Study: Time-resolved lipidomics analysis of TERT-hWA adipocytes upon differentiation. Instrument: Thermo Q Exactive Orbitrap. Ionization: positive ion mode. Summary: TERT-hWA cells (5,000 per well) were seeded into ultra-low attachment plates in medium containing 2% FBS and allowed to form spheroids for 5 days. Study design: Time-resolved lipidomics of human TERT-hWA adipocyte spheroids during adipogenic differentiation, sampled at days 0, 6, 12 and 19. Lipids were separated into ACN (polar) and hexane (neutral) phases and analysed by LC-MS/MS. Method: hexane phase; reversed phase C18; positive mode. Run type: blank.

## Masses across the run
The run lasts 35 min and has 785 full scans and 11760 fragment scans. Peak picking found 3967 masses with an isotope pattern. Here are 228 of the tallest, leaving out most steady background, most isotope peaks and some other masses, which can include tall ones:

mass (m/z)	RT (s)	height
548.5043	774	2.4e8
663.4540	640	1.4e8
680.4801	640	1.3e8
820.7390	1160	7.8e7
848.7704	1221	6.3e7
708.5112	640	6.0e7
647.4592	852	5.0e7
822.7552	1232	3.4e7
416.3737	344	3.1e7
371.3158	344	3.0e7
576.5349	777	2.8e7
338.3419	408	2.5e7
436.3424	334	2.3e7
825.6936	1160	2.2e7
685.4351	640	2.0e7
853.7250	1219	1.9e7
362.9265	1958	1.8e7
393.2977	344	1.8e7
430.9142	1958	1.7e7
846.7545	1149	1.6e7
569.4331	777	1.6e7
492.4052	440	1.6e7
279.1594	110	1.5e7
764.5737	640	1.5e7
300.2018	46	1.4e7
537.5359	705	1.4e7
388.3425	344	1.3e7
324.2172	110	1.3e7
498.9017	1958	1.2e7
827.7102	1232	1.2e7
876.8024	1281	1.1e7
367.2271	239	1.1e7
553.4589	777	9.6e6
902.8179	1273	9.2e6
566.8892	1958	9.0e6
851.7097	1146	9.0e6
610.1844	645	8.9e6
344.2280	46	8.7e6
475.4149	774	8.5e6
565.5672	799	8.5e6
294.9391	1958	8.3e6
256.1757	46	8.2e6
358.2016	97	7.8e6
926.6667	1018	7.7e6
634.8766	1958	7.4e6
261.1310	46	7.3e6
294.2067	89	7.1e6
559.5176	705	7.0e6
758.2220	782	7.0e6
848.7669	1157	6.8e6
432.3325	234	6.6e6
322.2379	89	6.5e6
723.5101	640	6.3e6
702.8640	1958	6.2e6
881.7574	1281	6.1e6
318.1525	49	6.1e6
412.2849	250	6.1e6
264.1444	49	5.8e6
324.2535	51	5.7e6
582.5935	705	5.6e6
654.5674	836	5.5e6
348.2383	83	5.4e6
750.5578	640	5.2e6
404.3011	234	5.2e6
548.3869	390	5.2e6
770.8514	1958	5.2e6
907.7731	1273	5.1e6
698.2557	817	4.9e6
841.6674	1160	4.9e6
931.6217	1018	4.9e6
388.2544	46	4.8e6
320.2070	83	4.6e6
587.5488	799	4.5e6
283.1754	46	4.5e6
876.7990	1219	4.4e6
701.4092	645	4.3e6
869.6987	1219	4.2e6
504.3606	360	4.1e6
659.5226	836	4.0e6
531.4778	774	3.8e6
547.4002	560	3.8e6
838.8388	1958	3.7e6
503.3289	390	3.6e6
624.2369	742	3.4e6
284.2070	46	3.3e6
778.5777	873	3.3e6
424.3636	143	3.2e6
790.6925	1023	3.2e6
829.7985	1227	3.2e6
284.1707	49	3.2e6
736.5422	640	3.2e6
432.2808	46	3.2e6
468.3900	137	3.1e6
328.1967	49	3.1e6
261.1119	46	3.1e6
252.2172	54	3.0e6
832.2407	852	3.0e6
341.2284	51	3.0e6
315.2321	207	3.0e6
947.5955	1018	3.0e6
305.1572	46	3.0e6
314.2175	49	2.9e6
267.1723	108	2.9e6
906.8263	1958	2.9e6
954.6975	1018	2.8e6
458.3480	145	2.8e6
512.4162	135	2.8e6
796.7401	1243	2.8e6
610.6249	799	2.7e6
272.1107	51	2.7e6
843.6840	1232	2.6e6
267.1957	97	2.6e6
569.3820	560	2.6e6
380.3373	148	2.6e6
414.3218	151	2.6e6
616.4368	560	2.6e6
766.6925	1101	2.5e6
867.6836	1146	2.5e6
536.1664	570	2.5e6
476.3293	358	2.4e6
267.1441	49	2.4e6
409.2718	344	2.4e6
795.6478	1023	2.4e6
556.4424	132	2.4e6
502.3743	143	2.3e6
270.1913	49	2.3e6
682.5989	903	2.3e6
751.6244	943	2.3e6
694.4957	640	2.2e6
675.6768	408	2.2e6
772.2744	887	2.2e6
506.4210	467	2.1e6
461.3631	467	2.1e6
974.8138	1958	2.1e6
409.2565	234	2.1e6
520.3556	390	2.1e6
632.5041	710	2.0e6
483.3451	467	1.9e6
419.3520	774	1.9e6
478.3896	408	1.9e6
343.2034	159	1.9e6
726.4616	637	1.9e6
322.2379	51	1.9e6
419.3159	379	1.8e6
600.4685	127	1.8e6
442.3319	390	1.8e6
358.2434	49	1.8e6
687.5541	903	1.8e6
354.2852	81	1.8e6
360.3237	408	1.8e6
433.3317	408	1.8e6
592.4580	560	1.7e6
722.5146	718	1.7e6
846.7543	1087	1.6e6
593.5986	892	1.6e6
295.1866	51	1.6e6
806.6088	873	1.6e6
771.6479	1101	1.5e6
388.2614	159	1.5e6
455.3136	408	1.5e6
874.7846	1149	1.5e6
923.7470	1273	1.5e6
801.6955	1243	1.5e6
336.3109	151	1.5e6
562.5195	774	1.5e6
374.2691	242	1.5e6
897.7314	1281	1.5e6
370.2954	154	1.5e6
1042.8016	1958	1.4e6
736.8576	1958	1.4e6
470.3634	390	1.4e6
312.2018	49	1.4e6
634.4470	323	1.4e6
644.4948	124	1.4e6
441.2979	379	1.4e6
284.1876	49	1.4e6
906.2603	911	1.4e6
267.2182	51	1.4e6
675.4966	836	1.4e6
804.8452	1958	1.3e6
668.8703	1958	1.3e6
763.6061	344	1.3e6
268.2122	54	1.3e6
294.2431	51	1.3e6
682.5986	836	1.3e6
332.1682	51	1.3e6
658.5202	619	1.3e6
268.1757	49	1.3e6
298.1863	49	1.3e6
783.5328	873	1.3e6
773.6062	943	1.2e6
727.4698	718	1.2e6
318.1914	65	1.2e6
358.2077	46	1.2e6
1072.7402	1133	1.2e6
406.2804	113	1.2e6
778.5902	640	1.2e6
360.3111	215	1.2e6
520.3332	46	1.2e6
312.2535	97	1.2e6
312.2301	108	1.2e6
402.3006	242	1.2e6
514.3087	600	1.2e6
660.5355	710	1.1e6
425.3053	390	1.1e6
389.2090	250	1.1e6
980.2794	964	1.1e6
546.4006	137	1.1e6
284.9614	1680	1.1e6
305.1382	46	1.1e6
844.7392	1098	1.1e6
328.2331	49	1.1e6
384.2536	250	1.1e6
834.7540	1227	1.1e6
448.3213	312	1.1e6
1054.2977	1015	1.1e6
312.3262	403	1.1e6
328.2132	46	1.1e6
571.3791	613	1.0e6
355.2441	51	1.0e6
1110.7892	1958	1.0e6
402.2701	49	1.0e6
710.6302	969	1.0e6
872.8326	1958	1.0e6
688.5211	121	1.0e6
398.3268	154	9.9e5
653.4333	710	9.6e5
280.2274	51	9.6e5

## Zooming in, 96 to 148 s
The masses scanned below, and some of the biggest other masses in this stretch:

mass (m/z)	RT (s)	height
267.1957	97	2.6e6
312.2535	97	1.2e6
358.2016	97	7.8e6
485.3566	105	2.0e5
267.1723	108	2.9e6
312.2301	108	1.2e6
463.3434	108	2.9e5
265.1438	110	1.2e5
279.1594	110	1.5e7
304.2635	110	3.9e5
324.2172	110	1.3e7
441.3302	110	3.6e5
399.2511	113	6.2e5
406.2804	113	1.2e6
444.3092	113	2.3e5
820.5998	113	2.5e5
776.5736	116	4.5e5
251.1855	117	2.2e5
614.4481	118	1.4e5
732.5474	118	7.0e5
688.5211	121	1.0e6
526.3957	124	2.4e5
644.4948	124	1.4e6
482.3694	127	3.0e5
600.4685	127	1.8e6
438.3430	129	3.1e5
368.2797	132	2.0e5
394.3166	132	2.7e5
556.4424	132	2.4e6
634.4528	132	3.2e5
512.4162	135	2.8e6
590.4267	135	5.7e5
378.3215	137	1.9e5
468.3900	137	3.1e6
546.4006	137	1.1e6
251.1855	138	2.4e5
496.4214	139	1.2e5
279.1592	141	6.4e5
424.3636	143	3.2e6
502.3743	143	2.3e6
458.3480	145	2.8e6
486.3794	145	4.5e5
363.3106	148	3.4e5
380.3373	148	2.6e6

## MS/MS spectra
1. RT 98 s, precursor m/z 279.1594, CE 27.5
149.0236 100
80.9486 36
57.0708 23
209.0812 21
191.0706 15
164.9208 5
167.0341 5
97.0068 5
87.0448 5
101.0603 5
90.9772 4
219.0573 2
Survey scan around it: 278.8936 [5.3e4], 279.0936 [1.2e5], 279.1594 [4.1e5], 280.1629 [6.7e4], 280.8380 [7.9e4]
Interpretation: Likely formula C16H22O4 ([M+H]+, ion C16H23O4+).
Ranked candidates for C16H22O4 [M+H]+:
2-O-pentan-2-yl 1-O-propyl benzene-1,2-dicarboxylate, CCCOC(=O)c1ccccc1C(=O)OC(C)CCC, p=0.05
Dibutyl phthalate, CCCCOC(=O)c1ccccc1C(=O)OCCCC, p=0.04
Diisobutyl phthalate, CC(C)COC(=O)c1ccccc1C(=O)OCC(C)C, p=0.03
other, p=0.88
Annotated peaks:
57.0708 C4H9+
87.0448 C4H7O2+ (loss of C12H16O2)
101.0603 C5H9O2+ (loss of C11H14O2)
149.0236 C8H5O3+ (loss of C8H18O)
167.0341 C8H7O4+ (loss of C8H16)
191.0706 C11H11O3+ (loss of C5H12O)
209.0812 C11H13O4+ (loss of C5H10)

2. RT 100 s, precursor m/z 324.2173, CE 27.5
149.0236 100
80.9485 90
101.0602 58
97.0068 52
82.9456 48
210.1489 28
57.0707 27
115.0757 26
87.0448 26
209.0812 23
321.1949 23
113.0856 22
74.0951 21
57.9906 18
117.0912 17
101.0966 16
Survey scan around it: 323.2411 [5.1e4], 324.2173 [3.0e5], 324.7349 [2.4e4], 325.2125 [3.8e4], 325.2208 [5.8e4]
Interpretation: Composition C18H30NO4+; not identified further.
Annotated peaks:
57.0707 C4H9+
87.0448 C4H7O2+
101.0602 C5H9O2+
101.0966 C6H13O+
115.0757 C6H11O2+
117.0912 C6H13O2+
149.0236 C8H5O3+
209.0812 C11H13O4+ (loss of C7H17N)
210.1489 C12H20NO2+ (loss of C6H10O2)

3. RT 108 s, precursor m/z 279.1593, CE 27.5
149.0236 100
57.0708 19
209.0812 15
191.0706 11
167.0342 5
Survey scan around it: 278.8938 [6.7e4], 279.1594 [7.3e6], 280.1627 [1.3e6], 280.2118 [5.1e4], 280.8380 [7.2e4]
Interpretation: Likely formula C16H22O4 ([M+H]+, ion C16H23O4+).
Ranked candidates for C16H22O4 [M+H]+:
2-O-pentan-2-yl 1-O-propyl benzene-1,2-dicarboxylate, CCCOC(=O)c1ccccc1C(=O)OC(C)CCC, p=0.06
Dibutyl phthalate, CCCCOC(=O)c1ccccc1C(=O)OCCCC, p=0.04
Diisobutyl phthalate, CC(C)COC(=O)c1ccccc1C(=O)OCC(C)C, p=0.03
other, p=0.87
Annotated peaks:
57.0708 C4H9+
149.0236 C8H5O3+ (loss of C8H18O)
167.0342 C8H7O4+ (loss of C8H16)
191.0706 C11H11O3+ (loss of C5H12O)
209.0812 C11H13O4+ (loss of C5H10)

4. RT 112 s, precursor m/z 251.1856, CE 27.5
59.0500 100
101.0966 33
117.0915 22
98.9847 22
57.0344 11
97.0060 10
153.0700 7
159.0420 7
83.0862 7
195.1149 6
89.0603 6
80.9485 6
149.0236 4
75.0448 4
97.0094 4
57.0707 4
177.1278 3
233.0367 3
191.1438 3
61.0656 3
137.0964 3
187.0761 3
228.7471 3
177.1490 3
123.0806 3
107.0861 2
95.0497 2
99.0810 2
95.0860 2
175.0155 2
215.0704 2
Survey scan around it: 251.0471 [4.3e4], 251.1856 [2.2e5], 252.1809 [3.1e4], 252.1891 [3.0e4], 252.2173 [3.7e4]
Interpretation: Likely formula C12H26O5 ([M+H]+, ion C12H27O5+).
Ranked candidates for C12H26O5 [M+H]+:
Tetrapropylene glycol, CC(O)COC(C)COC(C)COC(C)CO, p=0.31
1-[2-[2-(2-hydroxypropoxy)propoxy]propoxy]propan-2-ol, CC(O)COCC(C)OCC(C)OCC(C)O, p=0.06
3-[3-[3-(3-hydroxypropoxy)propoxy]propoxy]propan-1-ol, OCCCOCCCOCCCOCCCO, p=0.05
CC(O)COC(C)COCC(C)OCC(C)O, p=0.03
other, p=0.55
Annotated peaks:
57.0344 C3H5O+
59.0500 C3H7O+ (loss of C9H20O4)
75.0448 C3H7O2+ (loss of C9H20O3)
83.0862 C6H11+
89.0603 C4H9O2+ (loss of C8H18O3)
101.0966 C6H13O+ (loss of C6H14O4)
117.0915 C6H13O2+ (loss of C6H14O3)

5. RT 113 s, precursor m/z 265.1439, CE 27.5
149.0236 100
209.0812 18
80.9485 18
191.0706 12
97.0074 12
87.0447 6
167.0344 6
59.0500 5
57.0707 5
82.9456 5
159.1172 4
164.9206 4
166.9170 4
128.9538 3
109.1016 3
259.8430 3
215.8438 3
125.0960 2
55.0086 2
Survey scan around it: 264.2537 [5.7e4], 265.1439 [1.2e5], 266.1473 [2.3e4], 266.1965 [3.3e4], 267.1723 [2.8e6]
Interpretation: Likely formula C15H20O4 ([M+H]+, ion C15H21O4+).
Annotated peaks:
57.0707 C4H9+
59.0500 C3H7O+
87.0447 C4H7O2+ (loss of C11H14O2)
149.0236 C8H5O3+ (loss of C7H16O)
159.1172 C12H15+ (loss of C3H6O4)
167.0344 C8H7O4+ (loss of C7H14)
191.0706 C11H11O3+ (loss of C4H10O)
209.0812 C11H13O4+ (loss of C4H8)

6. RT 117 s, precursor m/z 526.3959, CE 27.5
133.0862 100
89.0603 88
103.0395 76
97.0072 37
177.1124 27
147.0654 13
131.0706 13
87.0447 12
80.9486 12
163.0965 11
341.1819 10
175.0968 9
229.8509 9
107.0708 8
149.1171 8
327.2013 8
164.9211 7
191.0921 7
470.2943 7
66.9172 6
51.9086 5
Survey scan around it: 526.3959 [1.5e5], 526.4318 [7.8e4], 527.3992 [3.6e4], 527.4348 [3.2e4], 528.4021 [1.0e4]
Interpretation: Likely formula C26H52O9 ([M+NH4]+, ion C26H56NO9+).
Ranked candidates for C26H52O9 [M+NH4]+:
CCCCCCCCCCCCOCCOCCOCCOCCOCCOCCOCC(=O)O, p=0.17
CCCCCCCCOCCOCCOCCOCCOCCOCCOCC(=O)OC(C)(C)C, p=0.06
CCCCCCCCCCCCOC(=O)COCCOCCOCCOCCOCCOCCO (in silico), p=0.04
other, p=0.73
Annotated peaks:
87.0447 C4H7O2+
89.0603 C4H9O2+
103.0395 C4H7O3+
107.0708 C4H11O3+
131.0706 C6H11O3+
133.0862 C6H13O3+
147.0654 C6H11O4+
149.1171 C7H17O3+
163.0965 C7H15O4+
175.0968 C8H15O4+
177.1124 C8H17O4+
191.0921 C8H15O5+
327.2013 C14H31O8+ (loss of C12H25NO)
341.1819 C14H29O9+ (loss of C12H27N)

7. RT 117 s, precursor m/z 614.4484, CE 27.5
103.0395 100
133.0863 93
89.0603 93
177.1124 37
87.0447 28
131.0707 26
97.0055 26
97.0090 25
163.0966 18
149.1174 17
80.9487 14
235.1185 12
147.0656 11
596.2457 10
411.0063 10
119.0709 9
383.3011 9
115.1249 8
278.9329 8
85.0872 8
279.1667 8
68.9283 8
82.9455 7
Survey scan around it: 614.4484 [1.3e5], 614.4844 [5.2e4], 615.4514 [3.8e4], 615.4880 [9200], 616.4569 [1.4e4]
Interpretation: Likely formula C30H60O11 ([M+NH4]+, ion C30H64NO11+).
Ranked candidates for C30H60O11 [M+NH4]+:
CCCCCCCCCCCCOCCOCCOCCOCCOCCOCCOCCOCCOCC(=O)O, p=0.10
CCCCCCCCOCCOCCOCCOCCOCCOCCOCCOCCOCC(=O)OC(C)(C)C, p=0.08
other, p=0.82
Annotated peaks:
87.0447 C4H7O2+
89.0603 C4H9O2+
103.0395 C4H7O3+
119.0709 C5H11O3+
131.0707 C6H11O3+
133.0863 C6H13O3+
147.0656 C6H11O4+
149.1174 C7H17O3+
163.0966 C7H15O4+
177.1124 C8H17O4+
235.1185 C10H19O6+

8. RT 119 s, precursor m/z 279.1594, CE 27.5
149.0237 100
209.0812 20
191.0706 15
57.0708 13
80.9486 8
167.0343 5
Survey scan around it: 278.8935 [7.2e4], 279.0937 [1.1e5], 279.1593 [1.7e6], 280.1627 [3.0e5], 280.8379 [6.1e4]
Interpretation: Likely formula C16H22O4 ([M+H]+, ion C16H23O4+). Likely class: Benzene and substituted derivatives.
Ranked candidates for C16H22O4 [M+H]+:
2-O-pentan-2-yl 1-O-propyl benzene-1,2-dicarboxylate, CCCOC(=O)c1ccccc1C(=O)OC(C)CCC, p=0.06
Dibutyl phthalate, CCCCOC(=O)c1ccccc1C(=O)OCCCC, p=0.04
Diisobutyl phthalate, CC(C)COC(=O)c1ccccc1C(=O)OCC(C)C, p=0.03
other, p=0.87
Annotated peaks:
57.0708 C4H9+
149.0237 C8H5O3+ (loss of C8H18O)
167.0343 C8H7O4+ (loss of C8H16)
191.0706 C11H11O3+ (loss of C5H12O)
209.0812 C11H13O4+ (loss of C5H10)

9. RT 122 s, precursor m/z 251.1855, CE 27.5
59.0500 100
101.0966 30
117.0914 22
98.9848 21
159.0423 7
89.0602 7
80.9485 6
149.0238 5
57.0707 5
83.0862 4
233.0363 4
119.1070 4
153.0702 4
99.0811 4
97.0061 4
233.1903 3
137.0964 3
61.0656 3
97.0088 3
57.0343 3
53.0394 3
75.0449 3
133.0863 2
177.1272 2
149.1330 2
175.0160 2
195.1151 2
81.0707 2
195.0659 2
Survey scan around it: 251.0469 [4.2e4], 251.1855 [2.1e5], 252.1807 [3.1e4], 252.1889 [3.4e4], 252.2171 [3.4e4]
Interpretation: Likely formula C12H26O5 ([M+H]+, ion C12H27O5+). Likely class: Organooxygen compounds.
Ranked candidates for C12H26O5 [M+H]+:
Tetrapropylene glycol, CC(O)COC(C)COC(C)COC(C)CO, p=0.31
1-[2-[2-(2-hydroxypropoxy)propoxy]propoxy]propan-2-ol, CC(O)COCC(C)OCC(C)OCC(C)O, p=0.06
3-[3-[3-(3-hydroxypropoxy)propoxy]propoxy]propan-1-ol, OCCCOCCCOCCCOCCCO, p=0.05
CC(O)COC(C)COCC(C)OCC(C)O, p=0.03
other, p=0.55
Annotated peaks:
57.0707 C4H9+ (loss of C8H18O5)
59.0500 C3H7O+ (loss of C9H20O4)
83.0862 C6H11+
89.0602 C4H9O2+ (loss of C8H18O3)
99.0811 C6H11O+
101.0966 C6H13O+ (loss of C6H14O4)
117.0914 C6H13O2+ (loss of C6H14O3)
119.1070 C6H15O2+ (loss of C6H12O3)

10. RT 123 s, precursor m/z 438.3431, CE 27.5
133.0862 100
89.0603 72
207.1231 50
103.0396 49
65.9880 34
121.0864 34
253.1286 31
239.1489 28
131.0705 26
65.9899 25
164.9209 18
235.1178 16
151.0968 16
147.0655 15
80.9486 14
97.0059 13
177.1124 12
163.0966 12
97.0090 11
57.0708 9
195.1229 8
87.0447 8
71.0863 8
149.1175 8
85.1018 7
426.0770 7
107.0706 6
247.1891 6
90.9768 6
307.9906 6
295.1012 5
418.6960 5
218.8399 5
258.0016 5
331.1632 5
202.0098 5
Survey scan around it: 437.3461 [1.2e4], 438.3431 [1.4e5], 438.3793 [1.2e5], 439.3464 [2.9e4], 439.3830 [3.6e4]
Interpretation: Likely formula C22H44O7 ([M+NH4]+, ion C22H48NO7+).
Ranked candidates for C22H44O7 [M+NH4]+:
3,6,9,12,15-Pentaoxaheptacosanoicacid, CCCCCCCCCCCCOCCOCCOCCOCCOCC(=O)O, p=0.15
CCCCCCCCCCCCOC(=O)COCCOCCOCCOCCO (in silico), p=0.04
other, p=0.81
Annotated peaks:
57.0708 C4H9+
71.0863 C5H11+
85.1018 C6H13+
87.0447 C4H7O2+
89.0603 C4H9O2+
103.0396 C4H7O3+
107.0706 C4H11O3+
121.0864 C5H13O3+
131.0705 C6H11O3+
133.0862 C6H13O3+
147.0655 C6H11O4+
149.1175 C7H17O3+
151.0968 C6H15O4+
163.0966 C7H15O4+
177.1124 C8H17O4+
195.1229 C8H19O5+
207.1231 C9H19O5+
235.1178 C10H19O6+
239.1489 C10H23O6+ (loss of C12H25NO)
253.1286 C10H21O7+ (loss of C12H27N)

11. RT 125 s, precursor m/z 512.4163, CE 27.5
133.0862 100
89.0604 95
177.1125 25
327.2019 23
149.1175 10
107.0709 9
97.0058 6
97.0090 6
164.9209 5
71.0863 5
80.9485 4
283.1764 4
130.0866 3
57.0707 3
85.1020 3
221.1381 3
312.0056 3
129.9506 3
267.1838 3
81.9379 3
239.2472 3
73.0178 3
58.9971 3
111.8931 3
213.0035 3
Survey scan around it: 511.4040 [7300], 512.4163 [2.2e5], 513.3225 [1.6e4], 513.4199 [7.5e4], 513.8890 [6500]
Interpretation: Likely formula C26H54O8 ([M+NH4]+, ion C26H58NO8+).
Ranked candidates for C26H54O8 [M+NH4]+:
Dodecylheptaglycol, CCCCCCCCCCCCOCCOCCOCCOCCOCCOCCOCCO, p=0.32
CCCCCCCCCCC(C)OCCOCCOCCOCCOCCOCCOCCO (in silico), p=0.04
other, p=0.64
Annotated peaks:
71.0863 C5H11+
89.0604 C4H9O2+
107.0709 C4H11O3+
133.0862 C6H13O3+
149.1175 C7H17O3+
177.1125 C8H17O4+
327.2019 C14H31O8+ (loss of C12H27N)

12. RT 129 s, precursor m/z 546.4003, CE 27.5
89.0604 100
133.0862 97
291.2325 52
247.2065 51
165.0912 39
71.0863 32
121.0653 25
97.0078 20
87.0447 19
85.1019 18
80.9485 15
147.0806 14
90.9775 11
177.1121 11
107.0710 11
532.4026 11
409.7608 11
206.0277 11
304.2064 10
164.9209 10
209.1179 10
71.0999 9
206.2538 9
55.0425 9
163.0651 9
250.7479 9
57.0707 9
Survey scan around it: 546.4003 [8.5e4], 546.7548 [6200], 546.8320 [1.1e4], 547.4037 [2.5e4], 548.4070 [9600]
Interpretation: Likely formula C29H52O8 ([M+NH4]+, ion C29H56NO8+).
Ranked candidates for C29H52O8 [M+NH4]+:
CCCCCCCCCc1ccc(OCCOCCOCCOCCOCCOCCOCCO)cc1, p=0.49
CCCCCCC(C)(C)c1ccc(OCCOCCOCCOCCOCCOCCOCCO)cc1, p=0.06
CCC(C)CCC(CC)c1ccc(OCCOCCOCCOCCOCCOCCOCCO)cc1, p=0.05
CC(C)CCCCCCc1ccc(OCCOCCOCCOCCOCCOCCOCCO)cc1, p=0.03
other, p=0.37
Annotated peaks:
57.0707 C4H9+
71.0863 C5H11+
85.1019 C6H13+
87.0447 C4H7O2+
107.0710 C4H11O3+
121.0653 C8H9O+
147.0806 C10H11O+
165.0912 C10H13O2+
209.1179 C12H17O3+
247.2065 C17H27O+
291.2325 C19H31O2+

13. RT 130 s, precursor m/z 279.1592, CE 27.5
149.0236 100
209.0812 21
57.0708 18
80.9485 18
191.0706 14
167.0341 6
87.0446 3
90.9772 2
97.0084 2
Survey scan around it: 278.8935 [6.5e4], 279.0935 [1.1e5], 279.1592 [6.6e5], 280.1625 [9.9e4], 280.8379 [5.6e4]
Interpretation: Likely formula C16H22O4 ([M+H]+, ion C16H23O4+).
Ranked candidates for C16H22O4 [M+H]+:
2-O-pentan-2-yl 1-O-propyl benzene-1,2-dicarboxylate, CCCOC(=O)c1ccccc1C(=O)OC(C)CCC, p=0.06
Dibutyl phthalate, CCCCOC(=O)c1ccccc1C(=O)OCCCC, p=0.04
Diisobutyl phthalate, CC(C)COC(=O)c1ccccc1C(=O)OCC(C)C, p=0.03
other, p=0.87
Annotated peaks:
57.0708 C4H9+
149.0236 C8H5O3+ (loss of C8H18O)
167.0341 C8H7O4+ (loss of C8H16)
191.0706 C11H11O3+ (loss of C5H12O)
209.0812 C11H13O4+ (loss of C5H10)

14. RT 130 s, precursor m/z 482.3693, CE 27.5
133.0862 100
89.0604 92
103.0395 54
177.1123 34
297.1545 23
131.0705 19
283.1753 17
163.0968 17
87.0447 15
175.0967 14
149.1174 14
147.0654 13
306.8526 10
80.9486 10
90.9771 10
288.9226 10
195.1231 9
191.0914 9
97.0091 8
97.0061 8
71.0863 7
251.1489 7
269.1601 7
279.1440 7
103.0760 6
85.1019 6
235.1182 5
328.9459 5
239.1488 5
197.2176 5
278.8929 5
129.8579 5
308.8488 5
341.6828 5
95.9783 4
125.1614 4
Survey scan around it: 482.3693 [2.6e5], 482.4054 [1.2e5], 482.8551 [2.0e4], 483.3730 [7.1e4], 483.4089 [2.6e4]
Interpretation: Likely formula C24H48O8 ([M+NH4]+, ion C24H52NO8+).
Ranked candidates for C24H48O8 [M+NH4]+:
3,6,9,12,15,18-Hexaoxatriacontanoic acid, CCCCCCCCCCCCOCCOCCOCCOCCOCCOCC(=O)O, p=0.16
CCCCCCCCCCCCOC(=O)COCCOCCOCCOCCOCCO (in silico), p=0.08
other, p=0.76
Annotated peaks:
71.0863 C5H11+
85.1019 C6H13+
87.0447 C4H7O2+
89.0604 C4H9O2+
103.0395 C4H7O3+
103.0760 C5H11O2+
131.0705 C6H11O3+
133.0862 C6H13O3+
147.0654 C6H11O4+
149.1174 C7H17O3+
163.0968 C7H15O4+
175.0967 C8H15O4+
177.1123 C8H17O4+
191.0914 C8H15O5+
195.1231 C8H19O5+
235.1182 C10H19O6+
239.1488 C10H23O6+
251.1489 C11H23O6+
269.1601 C11H25O7+
283.1753 C12H27O7+ (loss of C12H25NO)
297.1545 C12H25O8+ (loss of C12H27N)

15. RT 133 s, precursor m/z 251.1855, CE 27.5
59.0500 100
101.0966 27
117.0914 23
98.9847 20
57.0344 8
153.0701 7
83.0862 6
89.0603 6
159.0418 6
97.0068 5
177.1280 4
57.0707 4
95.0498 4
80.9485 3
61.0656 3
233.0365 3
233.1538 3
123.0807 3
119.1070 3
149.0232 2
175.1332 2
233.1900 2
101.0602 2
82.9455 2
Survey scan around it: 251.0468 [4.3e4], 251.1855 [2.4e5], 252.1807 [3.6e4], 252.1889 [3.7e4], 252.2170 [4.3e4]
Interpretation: Likely formula C12H26O5 ([M+H]+, ion C12H27O5+).
Ranked candidates for C12H26O5 [M+H]+:
Tetrapropylene glycol, CC(O)COC(C)COC(C)COC(C)CO, p=0.31
1-[2-[2-(2-hydroxypropoxy)propoxy]propoxy]propan-2-ol, CC(O)COCC(C)OCC(C)OCC(C)O, p=0.06
3-[3-[3-(3-hydroxypropoxy)propoxy]propoxy]propan-1-ol, OCCCOCCCOCCCOCCCO, p=0.05
CC(O)COC(C)COCC(C)OCC(C)O, p=0.03
other, p=0.55
Annotated peaks:
57.0344 C3H5O+
59.0500 C3H7O+ (loss of C9H20O4)
83.0862 C6H11+
89.0603 C4H9O2+ (loss of C8H18O3)
101.0966 C6H13O+ (loss of C6H14O4)
117.0914 C6H13O2+ (loss of C6H14O3)

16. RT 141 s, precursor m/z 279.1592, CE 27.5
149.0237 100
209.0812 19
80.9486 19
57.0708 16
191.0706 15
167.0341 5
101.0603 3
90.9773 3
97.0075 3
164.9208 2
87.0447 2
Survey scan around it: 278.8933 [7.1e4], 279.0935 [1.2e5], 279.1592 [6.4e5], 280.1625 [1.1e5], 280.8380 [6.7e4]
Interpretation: Likely formula C16H22O4 ([M+H]+, ion C16H23O4+). Likely class: Benzene and substituted derivatives.
Ranked candidates for C16H22O4 [M+H]+:
2-O-pentan-2-yl 1-O-propyl benzene-1,2-dicarboxylate, CCCOC(=O)c1ccccc1C(=O)OC(C)CCC, p=0.06
Dibutyl phthalate, CCCCOC(=O)c1ccccc1C(=O)OCCCC, p=0.04
Diisobutyl phthalate, CC(C)COC(=O)c1ccccc1C(=O)OCC(C)C, p=0.03
other, p=0.87
Annotated peaks:
57.0708 C4H9+
149.0237 C8H5O3+ (loss of C8H18O)
167.0341 C8H7O4+ (loss of C8H16)
191.0706 C11H11O3+ (loss of C5H12O)
209.0812 C11H13O4+ (loss of C5H10)

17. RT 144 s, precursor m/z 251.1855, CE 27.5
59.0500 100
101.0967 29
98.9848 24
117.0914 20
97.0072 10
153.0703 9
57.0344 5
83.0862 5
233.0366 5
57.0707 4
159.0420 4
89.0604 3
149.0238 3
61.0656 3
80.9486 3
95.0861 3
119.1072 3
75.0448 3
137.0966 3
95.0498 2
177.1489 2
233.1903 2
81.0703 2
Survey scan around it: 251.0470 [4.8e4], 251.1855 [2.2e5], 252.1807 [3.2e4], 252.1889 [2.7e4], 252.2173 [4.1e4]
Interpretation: Likely formula C12H26O5 ([M+H]+, ion C12H27O5+).
Ranked candidates for C12H26O5 [M+H]+:
Tetrapropylene glycol, CC(O)COC(C)COC(C)COC(C)CO, p=0.31
1-[2-[2-(2-hydroxypropoxy)propoxy]propoxy]propan-2-ol, CC(O)COCC(C)OCC(C)OCC(C)O, p=0.06
3-[3-[3-(3-hydroxypropoxy)propoxy]propoxy]propan-1-ol, OCCCOCCCOCCCOCCCO, p=0.05
CC(O)COC(C)COCC(C)OCC(C)O, p=0.03
other, p=0.55
Annotated peaks:
57.0344 C3H5O+
57.0707 C4H9+ (loss of C8H18O5)
59.0500 C3H7O+ (loss of C9H20O4)
83.0862 C6H11+
101.0967 C6H13O+ (loss of C6H14O4)
117.0914 C6H13O2+ (loss of C6H14O3)

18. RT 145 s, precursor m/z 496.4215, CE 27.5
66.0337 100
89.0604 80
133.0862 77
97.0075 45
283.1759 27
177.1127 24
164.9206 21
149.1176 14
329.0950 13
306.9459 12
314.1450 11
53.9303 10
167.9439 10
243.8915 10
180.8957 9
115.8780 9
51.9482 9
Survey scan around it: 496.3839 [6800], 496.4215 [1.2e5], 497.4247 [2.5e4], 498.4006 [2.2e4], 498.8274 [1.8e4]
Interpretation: Composition C26H58NO7+; not identified further.
Annotated peaks:
149.1176 C7H17O3+
283.1759 C12H27O7+

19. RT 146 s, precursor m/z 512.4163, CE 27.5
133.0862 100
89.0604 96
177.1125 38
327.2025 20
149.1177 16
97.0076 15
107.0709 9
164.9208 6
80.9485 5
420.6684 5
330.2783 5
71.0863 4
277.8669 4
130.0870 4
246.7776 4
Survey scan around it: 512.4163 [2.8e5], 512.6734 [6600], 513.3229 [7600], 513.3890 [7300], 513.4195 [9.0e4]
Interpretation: Likely formula C26H54O8 ([M+NH4]+, ion C26H58NO8+). Likely class: Organooxygen compounds.
Ranked candidates for C26H54O8 [M+NH4]+:
Dodecylheptaglycol, CCCCCCCCCCCCOCCOCCOCCOCCOCCOCCOCCO, p=0.32
CCCCCCCCCCC(C)OCCOCCOCCOCCOCCOCCOCCO (in silico), p=0.04
other, p=0.64
Annotated peaks:
71.0863 C5H11+
89.0604 C4H9O2+
107.0709 C4H11O3+
133.0862 C6H13O3+
149.1177 C7H17O3+
177.1125 C8H17O4+
327.2025 C14H31O8+ (loss of C12H27N)

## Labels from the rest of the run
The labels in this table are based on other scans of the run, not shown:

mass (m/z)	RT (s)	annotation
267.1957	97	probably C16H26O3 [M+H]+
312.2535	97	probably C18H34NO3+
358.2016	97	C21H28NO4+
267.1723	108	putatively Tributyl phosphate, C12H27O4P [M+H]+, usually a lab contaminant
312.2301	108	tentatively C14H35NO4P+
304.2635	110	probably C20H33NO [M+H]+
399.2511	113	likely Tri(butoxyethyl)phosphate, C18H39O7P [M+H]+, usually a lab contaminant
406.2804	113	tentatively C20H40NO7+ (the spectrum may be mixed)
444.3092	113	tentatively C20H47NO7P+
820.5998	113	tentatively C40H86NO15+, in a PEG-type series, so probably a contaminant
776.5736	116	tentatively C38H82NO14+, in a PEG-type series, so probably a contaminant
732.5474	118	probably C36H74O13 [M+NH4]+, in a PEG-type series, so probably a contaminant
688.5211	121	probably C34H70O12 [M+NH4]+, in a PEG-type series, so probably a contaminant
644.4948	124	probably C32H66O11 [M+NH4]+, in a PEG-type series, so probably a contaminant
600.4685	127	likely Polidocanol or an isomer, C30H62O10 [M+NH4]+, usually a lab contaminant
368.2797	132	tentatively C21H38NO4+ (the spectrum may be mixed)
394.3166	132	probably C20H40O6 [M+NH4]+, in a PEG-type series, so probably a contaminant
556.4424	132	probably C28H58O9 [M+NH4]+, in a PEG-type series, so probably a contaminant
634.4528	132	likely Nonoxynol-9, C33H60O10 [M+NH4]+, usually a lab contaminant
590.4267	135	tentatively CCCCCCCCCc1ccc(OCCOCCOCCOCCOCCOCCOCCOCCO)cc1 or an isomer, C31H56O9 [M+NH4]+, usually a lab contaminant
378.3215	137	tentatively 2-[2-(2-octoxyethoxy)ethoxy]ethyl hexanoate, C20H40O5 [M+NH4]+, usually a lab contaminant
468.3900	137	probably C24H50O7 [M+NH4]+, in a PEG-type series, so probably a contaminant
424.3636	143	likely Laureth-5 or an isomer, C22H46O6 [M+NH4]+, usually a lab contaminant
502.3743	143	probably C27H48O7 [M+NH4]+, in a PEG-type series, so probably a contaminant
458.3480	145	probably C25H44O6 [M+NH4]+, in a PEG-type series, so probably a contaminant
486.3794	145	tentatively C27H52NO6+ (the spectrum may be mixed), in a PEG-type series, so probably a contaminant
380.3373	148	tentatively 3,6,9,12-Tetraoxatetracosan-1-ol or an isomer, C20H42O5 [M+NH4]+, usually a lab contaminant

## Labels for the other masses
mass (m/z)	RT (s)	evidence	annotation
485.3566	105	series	probably an ethoxylated polymer, in a series with steps of C2H4O
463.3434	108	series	probably an ethoxylated polymer, in a series with steps of C2H4O
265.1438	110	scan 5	probably C15H20O4 [M+H]+
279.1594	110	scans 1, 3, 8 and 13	probably C16H22O4 [M+H]+
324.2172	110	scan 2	C18H30NO4+
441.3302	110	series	probably an ethoxylated polymer, in a series with steps of C2H4O
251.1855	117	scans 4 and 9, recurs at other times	probably C12H26O5 [M+H]+ (perhaps background, or a peak's tail)
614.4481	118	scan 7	probably C30H60O11 [M+NH4]+, in a PEG-type series, so probably a contaminant
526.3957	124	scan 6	probably C26H52O9 [M+NH4]+, in a PEG-type series, so probably a contaminant
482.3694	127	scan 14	probably C24H48O8 [M+NH4]+, in a PEG-type series, so probably a contaminant
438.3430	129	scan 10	probably C22H44O7 [M+NH4]+, in a PEG-type series, so probably a contaminant
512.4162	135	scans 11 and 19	probably C26H54O8 [M+NH4]+, in a PEG-type series, so probably a contaminant
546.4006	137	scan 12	probably C29H52O8 [M+NH4]+, in a PEG-type series, so probably a contaminant
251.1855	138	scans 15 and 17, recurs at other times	probably C12H26O5 [M+H]+ (perhaps background, or a peak's tail)
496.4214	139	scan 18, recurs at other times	C26H58NO7+ (perhaps background, or a peak's tail)
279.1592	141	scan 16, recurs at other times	probably C16H22O4 [M+H]+ (perhaps background, or a peak's tail)
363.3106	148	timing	probably [M+H]+ of the molecule that gives 380.3373 (tentatively 3,6,9,12-Tetraoxatetracosan-1-ol or an isomer), usually a lab contaminant

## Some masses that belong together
- At 148 s, 2 masses probably come from one molecule, tentatively 3,6,9,12-Tetraoxatetracosan-1-ol or an isomer (C20H42O5), usually a lab contaminant: 380.3373 [M+NH4]+ and 363.3106 [M+H]+.